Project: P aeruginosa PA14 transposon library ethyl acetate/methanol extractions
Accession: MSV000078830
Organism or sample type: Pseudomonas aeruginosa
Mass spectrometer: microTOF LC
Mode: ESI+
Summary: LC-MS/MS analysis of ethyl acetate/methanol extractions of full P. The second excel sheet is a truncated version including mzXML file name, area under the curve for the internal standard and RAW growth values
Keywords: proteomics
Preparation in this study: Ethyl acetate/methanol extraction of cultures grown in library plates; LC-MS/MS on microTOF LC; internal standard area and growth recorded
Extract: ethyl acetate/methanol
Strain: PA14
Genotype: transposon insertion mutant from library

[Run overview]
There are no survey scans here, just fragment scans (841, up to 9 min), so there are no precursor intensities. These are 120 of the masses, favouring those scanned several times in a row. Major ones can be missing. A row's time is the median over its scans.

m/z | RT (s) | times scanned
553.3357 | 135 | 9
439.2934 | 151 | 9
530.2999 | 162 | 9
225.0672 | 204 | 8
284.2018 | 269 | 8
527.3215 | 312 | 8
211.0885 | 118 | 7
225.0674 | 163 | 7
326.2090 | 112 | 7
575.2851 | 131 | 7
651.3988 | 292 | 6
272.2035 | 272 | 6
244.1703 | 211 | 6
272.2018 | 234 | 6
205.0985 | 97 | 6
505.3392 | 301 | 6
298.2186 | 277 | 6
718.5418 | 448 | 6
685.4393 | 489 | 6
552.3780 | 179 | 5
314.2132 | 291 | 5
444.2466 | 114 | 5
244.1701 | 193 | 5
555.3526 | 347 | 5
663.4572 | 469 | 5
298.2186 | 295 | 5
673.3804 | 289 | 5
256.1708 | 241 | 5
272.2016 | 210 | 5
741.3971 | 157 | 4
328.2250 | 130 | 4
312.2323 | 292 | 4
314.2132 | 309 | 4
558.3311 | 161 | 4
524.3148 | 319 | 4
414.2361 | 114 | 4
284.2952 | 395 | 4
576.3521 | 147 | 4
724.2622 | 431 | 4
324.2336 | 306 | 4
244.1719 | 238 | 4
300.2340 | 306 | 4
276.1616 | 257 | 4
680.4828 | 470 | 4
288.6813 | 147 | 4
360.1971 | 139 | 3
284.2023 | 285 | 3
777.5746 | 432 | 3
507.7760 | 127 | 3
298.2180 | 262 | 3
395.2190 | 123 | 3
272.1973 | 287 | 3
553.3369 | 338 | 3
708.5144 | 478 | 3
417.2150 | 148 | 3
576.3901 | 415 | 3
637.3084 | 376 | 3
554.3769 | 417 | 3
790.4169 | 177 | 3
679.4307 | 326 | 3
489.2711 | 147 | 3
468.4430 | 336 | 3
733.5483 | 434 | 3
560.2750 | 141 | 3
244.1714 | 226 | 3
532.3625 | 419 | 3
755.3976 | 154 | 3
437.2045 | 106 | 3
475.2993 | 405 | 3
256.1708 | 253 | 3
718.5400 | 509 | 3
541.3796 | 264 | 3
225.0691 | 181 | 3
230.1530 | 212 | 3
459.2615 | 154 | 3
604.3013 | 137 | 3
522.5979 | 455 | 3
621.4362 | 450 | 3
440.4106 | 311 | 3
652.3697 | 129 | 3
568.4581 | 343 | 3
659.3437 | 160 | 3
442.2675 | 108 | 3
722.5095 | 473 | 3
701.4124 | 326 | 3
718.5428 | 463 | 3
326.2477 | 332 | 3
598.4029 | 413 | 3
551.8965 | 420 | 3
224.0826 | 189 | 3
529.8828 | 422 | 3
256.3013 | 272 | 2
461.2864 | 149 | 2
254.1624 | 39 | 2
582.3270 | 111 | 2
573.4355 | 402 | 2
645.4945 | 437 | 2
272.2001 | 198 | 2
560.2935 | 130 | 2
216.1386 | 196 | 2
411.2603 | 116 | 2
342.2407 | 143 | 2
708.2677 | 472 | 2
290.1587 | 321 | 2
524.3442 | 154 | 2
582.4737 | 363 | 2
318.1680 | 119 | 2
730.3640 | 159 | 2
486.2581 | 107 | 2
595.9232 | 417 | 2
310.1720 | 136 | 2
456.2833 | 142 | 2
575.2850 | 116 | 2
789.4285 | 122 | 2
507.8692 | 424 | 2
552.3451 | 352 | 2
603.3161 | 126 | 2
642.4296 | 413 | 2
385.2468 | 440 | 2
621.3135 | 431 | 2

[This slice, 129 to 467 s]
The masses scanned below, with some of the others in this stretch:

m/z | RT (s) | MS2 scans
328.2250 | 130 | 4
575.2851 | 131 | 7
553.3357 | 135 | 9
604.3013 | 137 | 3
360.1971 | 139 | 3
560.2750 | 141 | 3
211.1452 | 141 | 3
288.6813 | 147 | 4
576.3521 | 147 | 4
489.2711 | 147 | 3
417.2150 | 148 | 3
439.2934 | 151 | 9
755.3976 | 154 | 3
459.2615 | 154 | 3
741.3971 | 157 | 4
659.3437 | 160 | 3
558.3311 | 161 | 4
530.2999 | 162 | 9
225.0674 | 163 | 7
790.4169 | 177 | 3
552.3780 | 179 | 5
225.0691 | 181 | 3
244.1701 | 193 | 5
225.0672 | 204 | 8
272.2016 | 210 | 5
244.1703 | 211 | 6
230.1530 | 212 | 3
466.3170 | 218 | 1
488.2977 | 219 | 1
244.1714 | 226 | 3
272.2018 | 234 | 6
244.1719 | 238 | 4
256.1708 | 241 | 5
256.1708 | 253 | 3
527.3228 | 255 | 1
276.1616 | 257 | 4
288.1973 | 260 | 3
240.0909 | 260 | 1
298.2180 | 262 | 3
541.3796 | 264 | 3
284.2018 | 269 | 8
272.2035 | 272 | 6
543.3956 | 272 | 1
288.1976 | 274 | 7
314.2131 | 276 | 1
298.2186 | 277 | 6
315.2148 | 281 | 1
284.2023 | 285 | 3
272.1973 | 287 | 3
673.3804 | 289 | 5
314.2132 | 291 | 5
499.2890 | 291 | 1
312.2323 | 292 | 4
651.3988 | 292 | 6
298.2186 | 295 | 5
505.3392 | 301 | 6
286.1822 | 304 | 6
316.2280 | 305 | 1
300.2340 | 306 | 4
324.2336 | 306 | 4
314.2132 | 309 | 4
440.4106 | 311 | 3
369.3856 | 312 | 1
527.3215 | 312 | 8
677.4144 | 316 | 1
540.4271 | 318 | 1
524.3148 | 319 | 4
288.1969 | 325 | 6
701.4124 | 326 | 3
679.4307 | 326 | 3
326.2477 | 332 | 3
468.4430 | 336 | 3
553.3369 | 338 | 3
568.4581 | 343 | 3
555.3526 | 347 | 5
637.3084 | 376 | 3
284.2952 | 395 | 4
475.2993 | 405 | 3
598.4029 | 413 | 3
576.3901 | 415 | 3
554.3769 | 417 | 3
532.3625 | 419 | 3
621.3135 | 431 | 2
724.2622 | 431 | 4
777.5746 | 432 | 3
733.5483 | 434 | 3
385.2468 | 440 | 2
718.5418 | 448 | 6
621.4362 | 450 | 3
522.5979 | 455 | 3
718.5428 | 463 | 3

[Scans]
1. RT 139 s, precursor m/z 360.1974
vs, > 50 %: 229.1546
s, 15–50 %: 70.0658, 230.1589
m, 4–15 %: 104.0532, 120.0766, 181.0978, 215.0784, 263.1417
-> Tentative composition C16H30N3O4S+. A better scan would help confirm this. Estimated probability 0.61.
Assigned peaks:
- 70.0658: C4H8N+
- 104.0532: C4H10NS+
- 120.0766: C3H10N3O2+
- 181.0978: C9H13N2O2+ (loss of C7H17NO2S)
- 229.1546: C11H21N2O3+ (loss of C5H9NOS)
Ranked candidates for C16H29N3O4S [M+H]+:
- Met-Pro-Ile, CCC(C)C(NC(=O)C1CCCN1C(=O)C(N)CCSC)C(=O)O, p=0.21
- Met-Pro-Leu, CSCCC(N)C(=O)N1CCCC1C(=O)NC(CC(C)C)C(=O)O, p=0.04
- not listed, p=0.75

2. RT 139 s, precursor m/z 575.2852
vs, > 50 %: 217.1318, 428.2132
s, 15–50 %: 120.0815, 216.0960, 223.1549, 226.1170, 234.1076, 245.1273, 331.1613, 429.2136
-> Tentatively NC(=O)CCC(NC(=O)C1CCCN1C(=O)C1CCCN1C(=O)C(N)Cc1ccccc1)C(=O)NC(CO)C(=O)O or a related isomer (C27H38N6O8, [M+H]+). A better scan would help confirm this. Estimated probability 0.59.
Assigned peaks:
- 120.0815: C8H10N+
- 234.1076: C8H16N3O5+

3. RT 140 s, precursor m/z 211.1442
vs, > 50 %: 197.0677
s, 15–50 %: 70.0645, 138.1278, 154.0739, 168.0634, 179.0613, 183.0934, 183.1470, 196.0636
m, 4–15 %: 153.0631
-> Tentative composition C11H19N2O2+. A better scan would help confirm this. Much of the strong signal is not assigned to this ion.

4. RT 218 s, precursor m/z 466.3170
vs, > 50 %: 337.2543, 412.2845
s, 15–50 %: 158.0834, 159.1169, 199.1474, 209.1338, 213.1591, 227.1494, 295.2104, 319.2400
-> [M+H]+ of C26H43NO6; best candidate, uncertain: glycocholic acid, CC(CCC(=O)NCC(=O)O)C1CCC2C3C(O)CC4CC(O)CCC4(C)C3CC(O)C12C. Estimated probability 0.53. Class: Steroids and steroid derivatives.
Assigned peaks:
- 159.1169: C12H15+
- 199.1474: C15H19+
- 209.1338: C16H17+
- 295.2104: C14H31O6+ (loss of C12H13N)
- 319.2400: C24H31+
- 337.2543: C24H33O+
- 412.2845: C26H38NO3+ (loss of 3 H2O)
Ranked candidates for C26H43NO6 [M+H]+:
- glycocholic acid, CC(CCC(=O)NCC(=O)O)C1CCC2C3C(O)CC4CC(O)CCC4(C)C3CC(O)C12C, p=0.53
- CC(CCC(=O)NCC(=O)O)C1CCC2C3(O)CCC4CC(O)CCC4(C)C3CC(O)C12C, p=0.06
- not listed, p=0.41

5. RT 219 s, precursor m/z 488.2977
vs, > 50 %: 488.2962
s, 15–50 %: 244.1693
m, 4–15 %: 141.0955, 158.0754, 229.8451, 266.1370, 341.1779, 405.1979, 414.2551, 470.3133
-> Elutes with scan 4, and the two masses fit one molecule, C26H43NO6, as [M+H]+ there and [M+Na]+ here. Tentatively glycocholic acid, CC(CCC(=O)NCC(=O)O)C1CCC2C3C(O)CC4CC(O)CCC4(C)C3CC(O)C12C or a related isomer (C26H43NO6, [M+Na]+). Estimated probability 0.53. Class: Steroids and steroid derivatives. A better scan would help confirm this.

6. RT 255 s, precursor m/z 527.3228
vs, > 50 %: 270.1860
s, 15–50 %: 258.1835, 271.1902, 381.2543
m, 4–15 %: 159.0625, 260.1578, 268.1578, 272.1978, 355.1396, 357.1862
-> Tentative composition C26H48NaO9+. A better scan would help confirm this. Much of the strong signal is not assigned to this ion.

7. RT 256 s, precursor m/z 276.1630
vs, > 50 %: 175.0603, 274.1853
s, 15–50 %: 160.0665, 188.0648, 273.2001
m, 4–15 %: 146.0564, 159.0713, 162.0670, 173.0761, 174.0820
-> Composition C16H22NO3+; not identified further. A better scan would help confirm this. Much of the strong signal is not assigned to this ion.

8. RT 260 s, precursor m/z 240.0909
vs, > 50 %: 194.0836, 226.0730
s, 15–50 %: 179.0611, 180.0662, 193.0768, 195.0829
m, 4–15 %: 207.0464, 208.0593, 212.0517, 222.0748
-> Likely calcium adduct ion: CaC10H18NO3+. A better scan would help confirm this. Estimated probability 0.68.

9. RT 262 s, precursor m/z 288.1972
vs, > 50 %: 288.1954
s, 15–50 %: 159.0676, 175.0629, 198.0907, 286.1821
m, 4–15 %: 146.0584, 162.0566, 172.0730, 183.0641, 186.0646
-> Composition C18H26NO2+; not identified further.

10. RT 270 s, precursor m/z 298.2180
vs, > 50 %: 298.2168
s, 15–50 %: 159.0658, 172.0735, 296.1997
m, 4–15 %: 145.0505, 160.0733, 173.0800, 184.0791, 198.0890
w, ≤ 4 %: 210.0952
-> Composition C20H28NO+; not identified further.

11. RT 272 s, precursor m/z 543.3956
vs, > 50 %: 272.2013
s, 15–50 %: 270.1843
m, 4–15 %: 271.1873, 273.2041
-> Tentative composition C36H51N2O2+. Estimated probability 0.76.
Assigned peaks:
- 270.1843: C18H24NO+
- 272.2013: C18H26NO+

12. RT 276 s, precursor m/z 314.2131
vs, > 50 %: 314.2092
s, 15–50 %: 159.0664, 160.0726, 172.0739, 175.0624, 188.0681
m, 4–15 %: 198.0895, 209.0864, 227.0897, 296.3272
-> Tentative composition C20H28NO2+.

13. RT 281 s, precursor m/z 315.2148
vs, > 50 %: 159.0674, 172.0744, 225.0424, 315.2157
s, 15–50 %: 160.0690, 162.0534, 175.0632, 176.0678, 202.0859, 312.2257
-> Tentative composition C20H28NO2+. The selected precursor is its M+1 isotope peak.

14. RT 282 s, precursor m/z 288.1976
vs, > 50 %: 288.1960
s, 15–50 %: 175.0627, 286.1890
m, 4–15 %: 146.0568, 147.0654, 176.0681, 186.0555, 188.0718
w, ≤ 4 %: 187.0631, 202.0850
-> Likely magnesium adduct ion: MgC14H29N2ONa+. Estimated probability 0.58.

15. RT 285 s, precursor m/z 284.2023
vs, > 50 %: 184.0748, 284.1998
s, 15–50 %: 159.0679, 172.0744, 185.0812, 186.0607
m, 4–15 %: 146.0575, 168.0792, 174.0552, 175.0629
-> Likely calcium adduct ion: CaC13H30N3O+. Estimated probability 0.91.

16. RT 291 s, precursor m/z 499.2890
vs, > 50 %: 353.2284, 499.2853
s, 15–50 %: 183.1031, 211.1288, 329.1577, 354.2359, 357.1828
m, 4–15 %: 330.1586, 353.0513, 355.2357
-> Ion C24H44NaO9+, likely [M+Na]+ of C24H44O9; structure open. A better scan would help confirm this. Estimated probability 0.84.
Assigned peaks:
- 183.1031: C10H15O3+
- 211.1288: C10H20NaO3+
- 353.2284: C18H34NaO5+ (loss of C6H10O4)
- 499.2853: precursor
Ranked candidates for C24H44O9 [M+Na]+:
- CCCCCCCC(CC(=O)O)OC(=O)CC(CCCCC)OC1OC(C)C(O)C(O)C1O, p=0.22
- not listed, p=0.78

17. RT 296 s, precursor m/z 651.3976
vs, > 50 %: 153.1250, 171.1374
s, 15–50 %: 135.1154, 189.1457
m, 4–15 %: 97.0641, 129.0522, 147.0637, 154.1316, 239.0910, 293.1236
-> Composition C32H59O13+; not identified further. Much of the strong signal is not assigned to this ion.

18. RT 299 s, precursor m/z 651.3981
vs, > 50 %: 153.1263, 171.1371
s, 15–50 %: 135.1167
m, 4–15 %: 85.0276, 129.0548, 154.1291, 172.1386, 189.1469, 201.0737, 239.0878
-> Composition C32H59O13+; not identified further. Estimated probability 1.00. Class: Fatty Acyls.
Assigned peaks:
- 85.0276: C4H5O2+
- 129.0548: C6H9O3+
- 135.1167: C10H15+
- 153.1263: C10H17O+
- 171.1371: C10H19O2+
- 189.1469: C10H21O3+
- 201.0737: C9H13O5+
- 239.0878: C19H11+

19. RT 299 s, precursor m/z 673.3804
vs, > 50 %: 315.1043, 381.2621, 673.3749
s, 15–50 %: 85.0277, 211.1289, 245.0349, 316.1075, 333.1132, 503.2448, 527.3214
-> Tentatively Rha-Rha-C10-C10, CCCCCCCC(CC(=O)O)OC(=O)CC(CCCCCCC)OC1OC(C)C(O)C(O)C1OC1OC(C)C(O)C(O)C1O or a related isomer (C32H58O13, [M+Na]+). Estimated probability 0.63. Class: Fatty Acyls.
Assigned peaks:
- 211.1289: C10H20NaO3+
- 673.3749: precursor

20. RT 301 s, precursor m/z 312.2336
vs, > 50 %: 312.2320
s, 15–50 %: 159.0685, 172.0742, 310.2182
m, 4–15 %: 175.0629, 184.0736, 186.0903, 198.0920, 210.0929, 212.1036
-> Tentative composition C21H30NO+. A better scan would help confirm this. Estimated probability 0.64.
Assigned peaks:
- 172.0742: C11H10NO+ (loss of C10H20)
- 186.0903: C12H12NO+ (loss of C9H18)
- 198.0920: C13H12NO+ (loss of C8H18)
- 312.2320: precursor

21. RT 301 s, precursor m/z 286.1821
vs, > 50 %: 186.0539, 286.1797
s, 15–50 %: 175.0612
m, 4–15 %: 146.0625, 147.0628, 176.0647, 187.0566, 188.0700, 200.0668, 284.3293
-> Likely calcium adduct ion: CaC15H29NNa+. Estimated probability 0.79.

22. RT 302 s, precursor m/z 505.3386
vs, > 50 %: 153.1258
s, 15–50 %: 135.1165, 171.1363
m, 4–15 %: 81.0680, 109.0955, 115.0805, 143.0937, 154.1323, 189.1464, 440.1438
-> [M+H]+ of C26H48O9; probably Rha-C10-C10, CCCCCCCC(CC(=O)O)OC(=O)CC(CCCCCCC)OC1OC(C)C(O)C(O)C1O or a near isomer. Estimated probability 0.75. Class: Fatty Acyls.
Assigned peaks:
- 81.0680: C6H9+
- 135.1165: C10H15+
- 153.1258: C10H17O+
- 171.1363: C10H19O2+
- 189.1464: C10H21O3+

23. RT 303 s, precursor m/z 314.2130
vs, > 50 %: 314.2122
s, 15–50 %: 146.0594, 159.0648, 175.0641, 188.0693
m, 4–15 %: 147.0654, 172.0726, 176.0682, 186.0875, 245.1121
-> Tentative composition C20H28NO2+. A better scan would help confirm this.

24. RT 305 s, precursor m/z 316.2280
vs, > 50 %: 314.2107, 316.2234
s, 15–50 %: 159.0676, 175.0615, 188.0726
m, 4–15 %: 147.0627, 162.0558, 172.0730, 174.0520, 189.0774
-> Ion C20H30NO2+, likely [M+H]+ of C20H29NO2; structure open. Estimated probability 0.92. Class: Quinolines and derivatives.
Assigned peaks:
- 162.0558: C9H8NO2+ (loss of C11H22)
- 188.0726: C11H10NO2+ (loss of C9H20)
- 316.2234: precursor
Ranked candidates for C20H29NO2 [M+H]+:
- 1-hydroxy-2-undecylquinolin-4-one, CCCCCCCCCCCc1cc(=O)c2ccccc2n1O, p=0.46
- 3-hydroxy-2-undecyl-1H-quinolin-4-one, CCCCCCCCCCCc1[nH]c2ccccc2c(=O)c1O, p=0.06
- 2-decyl-1-hydroxy-3-methylquinolin-4-one, CCCCCCCCCCc1c(C)c(=O)c2ccccc2n1O, p=0.04
- not listed, p=0.44

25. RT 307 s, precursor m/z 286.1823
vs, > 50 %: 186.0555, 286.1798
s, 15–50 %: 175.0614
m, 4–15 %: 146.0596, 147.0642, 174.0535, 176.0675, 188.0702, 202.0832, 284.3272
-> Ion C18H24NO2+, likely [M+H]+ of C18H23NO2; structure open. Estimated probability 0.94. Class: Quinolines and derivatives.
Assigned peaks:
- 146.0596: C9H8NO+ (loss of C9H16O)
- 174.0535: C10H8NO2+ (loss of C8H16)
- 186.0555: C11H8NO2+ (loss of C7H16)
- 188.0702: C11H10NO2+ (loss of C7H14)
- 286.1798: precursor

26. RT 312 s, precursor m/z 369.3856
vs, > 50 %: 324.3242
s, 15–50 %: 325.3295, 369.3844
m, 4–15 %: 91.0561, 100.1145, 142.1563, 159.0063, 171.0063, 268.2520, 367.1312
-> Tentative composition C23H49N2O+. Estimated probability 0.60.
Assigned peaks:
- 324.3242: C21H42NO+ (loss of C2H7N)
- 369.3844: precursor
Ranked candidates for C23H48N2O [M+H]+:
- Stearamidopropyl dimethylamine, CCCCCCCCCCCCCCCCCC(=O)NCCCN(C)C, p=0.36
- N-[3-(dimethylamino)propyl]-16-methylheptadecanamide, CC(C)CCCCCCCCCCCCCCC(=O)NCCCN(C)C, p=0.05
- not listed, p=0.59

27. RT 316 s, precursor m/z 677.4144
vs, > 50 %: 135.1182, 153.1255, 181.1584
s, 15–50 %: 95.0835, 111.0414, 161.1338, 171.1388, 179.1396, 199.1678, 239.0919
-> Tentative composition C34H61O13+. A better scan would help confirm this. Estimated probability 0.64.
Assigned peaks:
- 135.1182: C10H15+
- 153.1255: C10H17O+
- 161.1338: C12H17+
- 171.1388: C10H19O2+
- 181.1584: C12H21O+
- 199.1678: C12H23O2+
- 239.0919: C12H15O5+
Ranked candidates for C34H60O13 [M+H]+:
- CCCCCC=CCCC(CC(=O)OC(CCCCCCC)CC(=O)O)OC1OC(C)C(O)C(O)C1OC1OC(C)C(O)C(O)C1O, p=0.17
- CCCCCCC=CCC(CC(=O)O)OC(=O)CC(CCCCCCC)OC1OC(C)C(O)C(O)C1OC1OC(C)C(O)C(O)C1O, p=0.06
- not listed, p=0.77

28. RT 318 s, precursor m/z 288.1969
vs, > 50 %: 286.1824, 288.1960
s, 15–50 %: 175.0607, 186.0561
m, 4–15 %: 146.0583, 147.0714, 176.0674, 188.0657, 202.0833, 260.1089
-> Composition C18H26NO2+; not identified further.

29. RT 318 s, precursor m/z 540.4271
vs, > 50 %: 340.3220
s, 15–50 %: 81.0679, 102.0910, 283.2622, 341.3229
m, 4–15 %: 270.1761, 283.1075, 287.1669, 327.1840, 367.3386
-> Ion C31H58NO6+, likely [M+H]+ of C31H57NO6; structure open. Estimated probability 0.77. Class: Fatty Acyls.
Assigned peaks:
- 102.0910: C5H12NO+
- 283.2622: C18H35O2+
- 327.1840: C17H27O6+
- 340.3220: C21H42NO2+
Ranked candidates for C31H57NO6 [M+H]+:
- CCCCCCCCCCCCCCCC(=O)OCCN1C(C)(C)CC(OC(=O)CCC(=O)O)CC1(C)C (in silico), p=0.23
- not listed, p=0.77

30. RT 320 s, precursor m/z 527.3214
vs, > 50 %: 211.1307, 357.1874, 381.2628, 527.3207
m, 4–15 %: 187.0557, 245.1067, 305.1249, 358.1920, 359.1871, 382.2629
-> [M+Na]+ of C26H48O9; probably Rha-C10-C10, CCCCCCCC(CC(=O)O)OC(=O)CC(CCCCCCC)OC1OC(C)C(O)C(O)C1O or a near isomer. Estimated probability 0.78. Class: Fatty Acyls.
Assigned peaks:
- 305.1249: C13H21O8+
- 527.3207: precursor

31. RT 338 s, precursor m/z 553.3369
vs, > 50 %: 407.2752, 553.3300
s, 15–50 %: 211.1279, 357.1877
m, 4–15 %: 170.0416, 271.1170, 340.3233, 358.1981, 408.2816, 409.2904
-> Ion C28H50NaO9+, likely [M+Na]+ of C28H50O9; structure open. Estimated probability 0.92. Class: Fatty Acyls.
Assigned peaks:
- 407.2752: C22H40NaO5+ (loss of C6H10O4)
- 553.3300: precursor
Ranked candidates for C28H50O9 [M+Na]+:
- CCCCCCC=CCC(CC(=O)OC(CCCCCCC)CC(=O)O)OC1OC(C)C(O)C(O)C1O, p=0.12
- CCCCCCCC=CC(CC(=O)O)OC(=O)CC(CCCCCCC)OC1OC(C)C(O)C(O)C1O (in silico), p=0.11
- not listed, p=0.77

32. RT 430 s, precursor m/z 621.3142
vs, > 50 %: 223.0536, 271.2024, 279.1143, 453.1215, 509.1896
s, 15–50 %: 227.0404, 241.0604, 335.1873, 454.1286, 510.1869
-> Ion C33H51O7P2+, likely [M+H]+ of C33H50O7P2; structure open. Estimated probability 0.93.
Assigned peaks:
- 241.0604: C11H14O4P+
- 271.2024: C19H27O+
- 453.1215: C21H27O7P2+ (loss of C12H24)
- 509.1896: C25H35O7P2+ (loss of C8H16)
Ranked candidates for C33H50O7P2 [M+H]+:
- CC(C)(C)c1ccc(OP2OCC3(CO2)COP(=O)(Oc2ccc(C(C)(C)C)cc2C(C)(C)C)OC3)c(C(C)(C)C)c1, p=0.45
- not listed, p=0.55

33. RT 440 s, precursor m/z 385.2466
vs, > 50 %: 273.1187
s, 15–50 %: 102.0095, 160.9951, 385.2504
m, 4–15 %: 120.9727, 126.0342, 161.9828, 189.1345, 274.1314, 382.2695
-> Ion C19H37N4S2+, likely [M+H]+ of C19H36N4S2; structure open. Estimated probability 0.93.
Assigned peaks:
- 273.1187: C11H21N4S2+ (loss of C8H16)
Ranked candidates for C19H36N4S2 [M+H]+:
- 6-(dioctylamino)-1H-1,3,5-triazine-2,4-dithione, CCCCCCCCN(CCCCCCCC)c1nc(=S)[nH]c(=S)[nH]1, p=0.17
- 4,6-bis(octylsulfanyl)-1,3,5-triazin-2-amine, CCCCCCCCSc1nc(N)nc(SCCCCCCCC)n1, p=0.08
- 6-[bis(2-ethylhexyl)amino]-1H-1,3,5-triazine-2,4-dithione, CCCCC(CC)CN(CC(CC)CCCC)c1nc(=S)[nH]c(=S)[nH]1, p=0.06
- not listed, p=0.69

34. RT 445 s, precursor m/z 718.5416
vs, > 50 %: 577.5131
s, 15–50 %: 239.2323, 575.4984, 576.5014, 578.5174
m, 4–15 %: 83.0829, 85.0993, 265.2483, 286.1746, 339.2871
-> Composition C39H77NO8P+; not identified further. Estimated probability 0.95. Class: Glycerophospholipids.
Assigned peaks:
- 85.0993: C6H13+
- 339.2871: C21H39O3+

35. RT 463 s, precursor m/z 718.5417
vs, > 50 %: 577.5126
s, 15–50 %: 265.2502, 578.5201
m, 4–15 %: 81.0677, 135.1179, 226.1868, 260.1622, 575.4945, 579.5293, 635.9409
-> Composition C39H77NO8P+; not identified further. Estimated probability 0.98. Class: Glycerophospholipids.
Assigned peaks:
- 135.1179: C10H15+
- 265.2502: C18H33O+

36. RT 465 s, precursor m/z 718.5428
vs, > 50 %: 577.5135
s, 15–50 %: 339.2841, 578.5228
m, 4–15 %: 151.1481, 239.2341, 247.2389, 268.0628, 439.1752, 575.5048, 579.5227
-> Composition C39H77NO8P+; not identified further. Estimated probability 0.97. Class: Glycerophospholipids.
Assigned peaks:
- 151.1481: C11H19+
- 239.2341: C16H31O+
- 575.5048: C37H67O4+
- 578.5228: C33H73NO4P+ (loss of C6H4O4)

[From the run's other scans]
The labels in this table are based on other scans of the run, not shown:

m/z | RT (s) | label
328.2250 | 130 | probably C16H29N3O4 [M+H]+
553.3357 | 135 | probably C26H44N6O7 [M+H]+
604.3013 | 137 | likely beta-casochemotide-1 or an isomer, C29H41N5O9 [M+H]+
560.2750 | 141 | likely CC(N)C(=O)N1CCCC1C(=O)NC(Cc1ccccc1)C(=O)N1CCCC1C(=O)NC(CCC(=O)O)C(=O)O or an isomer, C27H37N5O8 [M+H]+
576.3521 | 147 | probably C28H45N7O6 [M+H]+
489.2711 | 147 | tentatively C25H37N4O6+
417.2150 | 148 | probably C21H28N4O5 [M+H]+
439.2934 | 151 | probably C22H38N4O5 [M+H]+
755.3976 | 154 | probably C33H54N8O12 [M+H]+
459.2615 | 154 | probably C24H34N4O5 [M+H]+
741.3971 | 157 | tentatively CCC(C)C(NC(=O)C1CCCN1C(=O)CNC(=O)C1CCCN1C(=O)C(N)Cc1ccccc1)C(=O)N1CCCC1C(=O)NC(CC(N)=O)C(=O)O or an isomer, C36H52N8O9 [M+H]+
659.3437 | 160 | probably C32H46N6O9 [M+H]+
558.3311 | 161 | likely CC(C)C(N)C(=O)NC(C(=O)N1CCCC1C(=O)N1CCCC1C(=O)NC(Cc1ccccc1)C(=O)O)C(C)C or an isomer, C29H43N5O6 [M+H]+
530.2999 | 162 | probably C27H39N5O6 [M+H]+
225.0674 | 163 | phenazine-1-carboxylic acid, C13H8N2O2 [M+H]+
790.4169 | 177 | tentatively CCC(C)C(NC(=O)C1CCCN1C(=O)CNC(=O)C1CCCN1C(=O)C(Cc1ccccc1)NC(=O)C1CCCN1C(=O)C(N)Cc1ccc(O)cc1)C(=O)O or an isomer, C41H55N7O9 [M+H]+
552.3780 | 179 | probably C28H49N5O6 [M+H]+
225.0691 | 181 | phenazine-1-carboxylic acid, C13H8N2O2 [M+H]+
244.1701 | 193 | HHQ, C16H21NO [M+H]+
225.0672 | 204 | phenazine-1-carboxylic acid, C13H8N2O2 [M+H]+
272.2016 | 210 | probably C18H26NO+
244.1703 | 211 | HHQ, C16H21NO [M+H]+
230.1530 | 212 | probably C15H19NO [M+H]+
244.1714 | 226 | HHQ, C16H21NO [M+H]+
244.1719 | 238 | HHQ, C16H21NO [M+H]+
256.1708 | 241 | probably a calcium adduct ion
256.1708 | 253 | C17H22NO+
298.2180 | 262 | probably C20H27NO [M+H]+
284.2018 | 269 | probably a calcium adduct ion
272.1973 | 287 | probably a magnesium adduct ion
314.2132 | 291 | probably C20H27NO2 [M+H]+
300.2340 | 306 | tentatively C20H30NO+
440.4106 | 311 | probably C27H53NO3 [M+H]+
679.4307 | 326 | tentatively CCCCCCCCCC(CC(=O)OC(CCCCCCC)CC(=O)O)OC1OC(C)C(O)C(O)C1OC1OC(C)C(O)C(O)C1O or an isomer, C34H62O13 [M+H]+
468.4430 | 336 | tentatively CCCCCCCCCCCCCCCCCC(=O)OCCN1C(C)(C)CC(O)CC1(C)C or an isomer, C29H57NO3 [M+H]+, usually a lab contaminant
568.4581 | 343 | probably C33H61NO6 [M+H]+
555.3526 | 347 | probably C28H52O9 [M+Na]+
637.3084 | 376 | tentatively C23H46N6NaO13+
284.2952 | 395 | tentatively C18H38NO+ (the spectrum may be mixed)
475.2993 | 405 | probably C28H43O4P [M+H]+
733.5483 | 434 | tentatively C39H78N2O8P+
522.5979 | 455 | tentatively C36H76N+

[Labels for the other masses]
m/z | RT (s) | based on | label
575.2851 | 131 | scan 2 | tentatively NC(=O)CCC(NC(=O)C1CCCN1C(=O)C1CCCN1C(=O)C(N)Cc1ccccc1)C(=O)NC(CO)C(=O)O or an isomer, C27H38N6O8 [M+H]+
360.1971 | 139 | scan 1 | tentatively C16H30N3O4S+
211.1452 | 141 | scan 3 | tentatively C11H19N2O2+ (the spectrum may be mixed)
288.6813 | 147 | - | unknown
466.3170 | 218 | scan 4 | tentatively glycocholic acid, C26H43NO6 [M+H]+
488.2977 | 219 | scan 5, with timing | probably [M+Na]+ of the molecule that gives 466.3170 (tentatively glycocholic acid)
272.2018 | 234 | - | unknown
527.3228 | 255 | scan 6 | tentatively C26H48NaO9+ (the spectrum may be mixed)
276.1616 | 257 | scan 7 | probably C16H22NO3+ (the spectrum may be mixed)
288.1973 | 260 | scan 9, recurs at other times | probably C18H26NO2+ (perhaps background, or a peak's tail)
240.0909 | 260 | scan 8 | probably a calcium adduct ion
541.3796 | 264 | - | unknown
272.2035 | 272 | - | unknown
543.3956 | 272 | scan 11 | tentatively C36H51N2O2+
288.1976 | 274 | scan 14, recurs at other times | probably a magnesium adduct ion (perhaps background, or a peak's tail)
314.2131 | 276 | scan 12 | tentatively C20H28NO2+
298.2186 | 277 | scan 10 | probably C20H28NO+
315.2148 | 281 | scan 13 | perhaps an isotope peak of C20H28NO2+
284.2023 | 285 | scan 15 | probably a calcium adduct ion
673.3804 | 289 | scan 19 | tentatively Rha-Rha-C10-C10 or an isomer, C32H58O13 [M+Na]+
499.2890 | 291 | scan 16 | probably C24H44O9 [M+Na]+
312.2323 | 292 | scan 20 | tentatively C21H30NO+
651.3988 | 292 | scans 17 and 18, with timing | probably [M+H]+ of the molecule that gives 673.3804 (tentatively Rha-Rha-C10-C10 or an isomer)
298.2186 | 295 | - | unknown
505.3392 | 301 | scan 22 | likely Rha-C10-C10 or an isomer, C26H48O9 [M+H]+
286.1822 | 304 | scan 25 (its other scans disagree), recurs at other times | probably C18H23NO2 [M+H]+ (perhaps background, or a peak's tail)
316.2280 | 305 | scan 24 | probably C20H29NO2 [M+H]+
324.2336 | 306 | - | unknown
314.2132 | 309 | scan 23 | tentatively C20H28NO2+
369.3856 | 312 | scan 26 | tentatively C23H49N2O+
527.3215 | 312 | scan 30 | likely Rha-C10-C10 or an isomer, C26H48O9 [M+Na]+
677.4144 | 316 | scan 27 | tentatively C34H61O13+
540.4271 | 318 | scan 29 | probably C31H57NO6 [M+H]+
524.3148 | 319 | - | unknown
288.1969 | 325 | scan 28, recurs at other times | probably C18H26NO2+ (perhaps background, or a peak's tail)
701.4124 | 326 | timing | probably [M+Na]+ of the molecule that gives 679.4307 (C34H62O13)
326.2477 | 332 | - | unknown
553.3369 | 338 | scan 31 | probably C28H50O9 [M+Na]+
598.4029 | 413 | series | likely an ethoxylated polymer, in a series 44.026 Da apart in neutral mass
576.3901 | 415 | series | likely an ethoxylated polymer, in a series 44.026 Da apart in neutral mass
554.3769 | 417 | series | likely an ethoxylated polymer, in a series 44.026 Da apart in neutral mass
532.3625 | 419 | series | likely an ethoxylated polymer, in a series 44.026 Da apart in neutral mass
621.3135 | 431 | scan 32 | probably C33H50O7P2 [M+H]+
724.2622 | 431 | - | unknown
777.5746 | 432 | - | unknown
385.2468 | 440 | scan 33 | probably C19H36N4S2 [M+H]+
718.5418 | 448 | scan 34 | C39H77NO8P+
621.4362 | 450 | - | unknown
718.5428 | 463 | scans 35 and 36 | C39H77NO8P+

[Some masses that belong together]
- At 218 s, 2 masses probably come from one molecule, tentatively glycocholic acid (C26H43NO6): 466.3170 [M+H]+ and 488.2977 [M+Na]+.
- At 289 s, 2 masses probably come from one molecule, tentatively Rha-Rha-C10-C10 or an isomer (C32H58O13): 673.3804 [M+Na]+ and 651.3988 [M+H]+.
- At 326 s, 2 masses probably come from one molecule, tentatively CCCCCCCCCC(CC(=O)OC(CCCCCCC)CC(=O)O)OC1OC(C)C(O)C(O)C1OC1OC(C)C(O)C(O)C1O or an isomer (C34H62O13): 679.4307 [M+H]+ and 701.4124 [M+Na]+.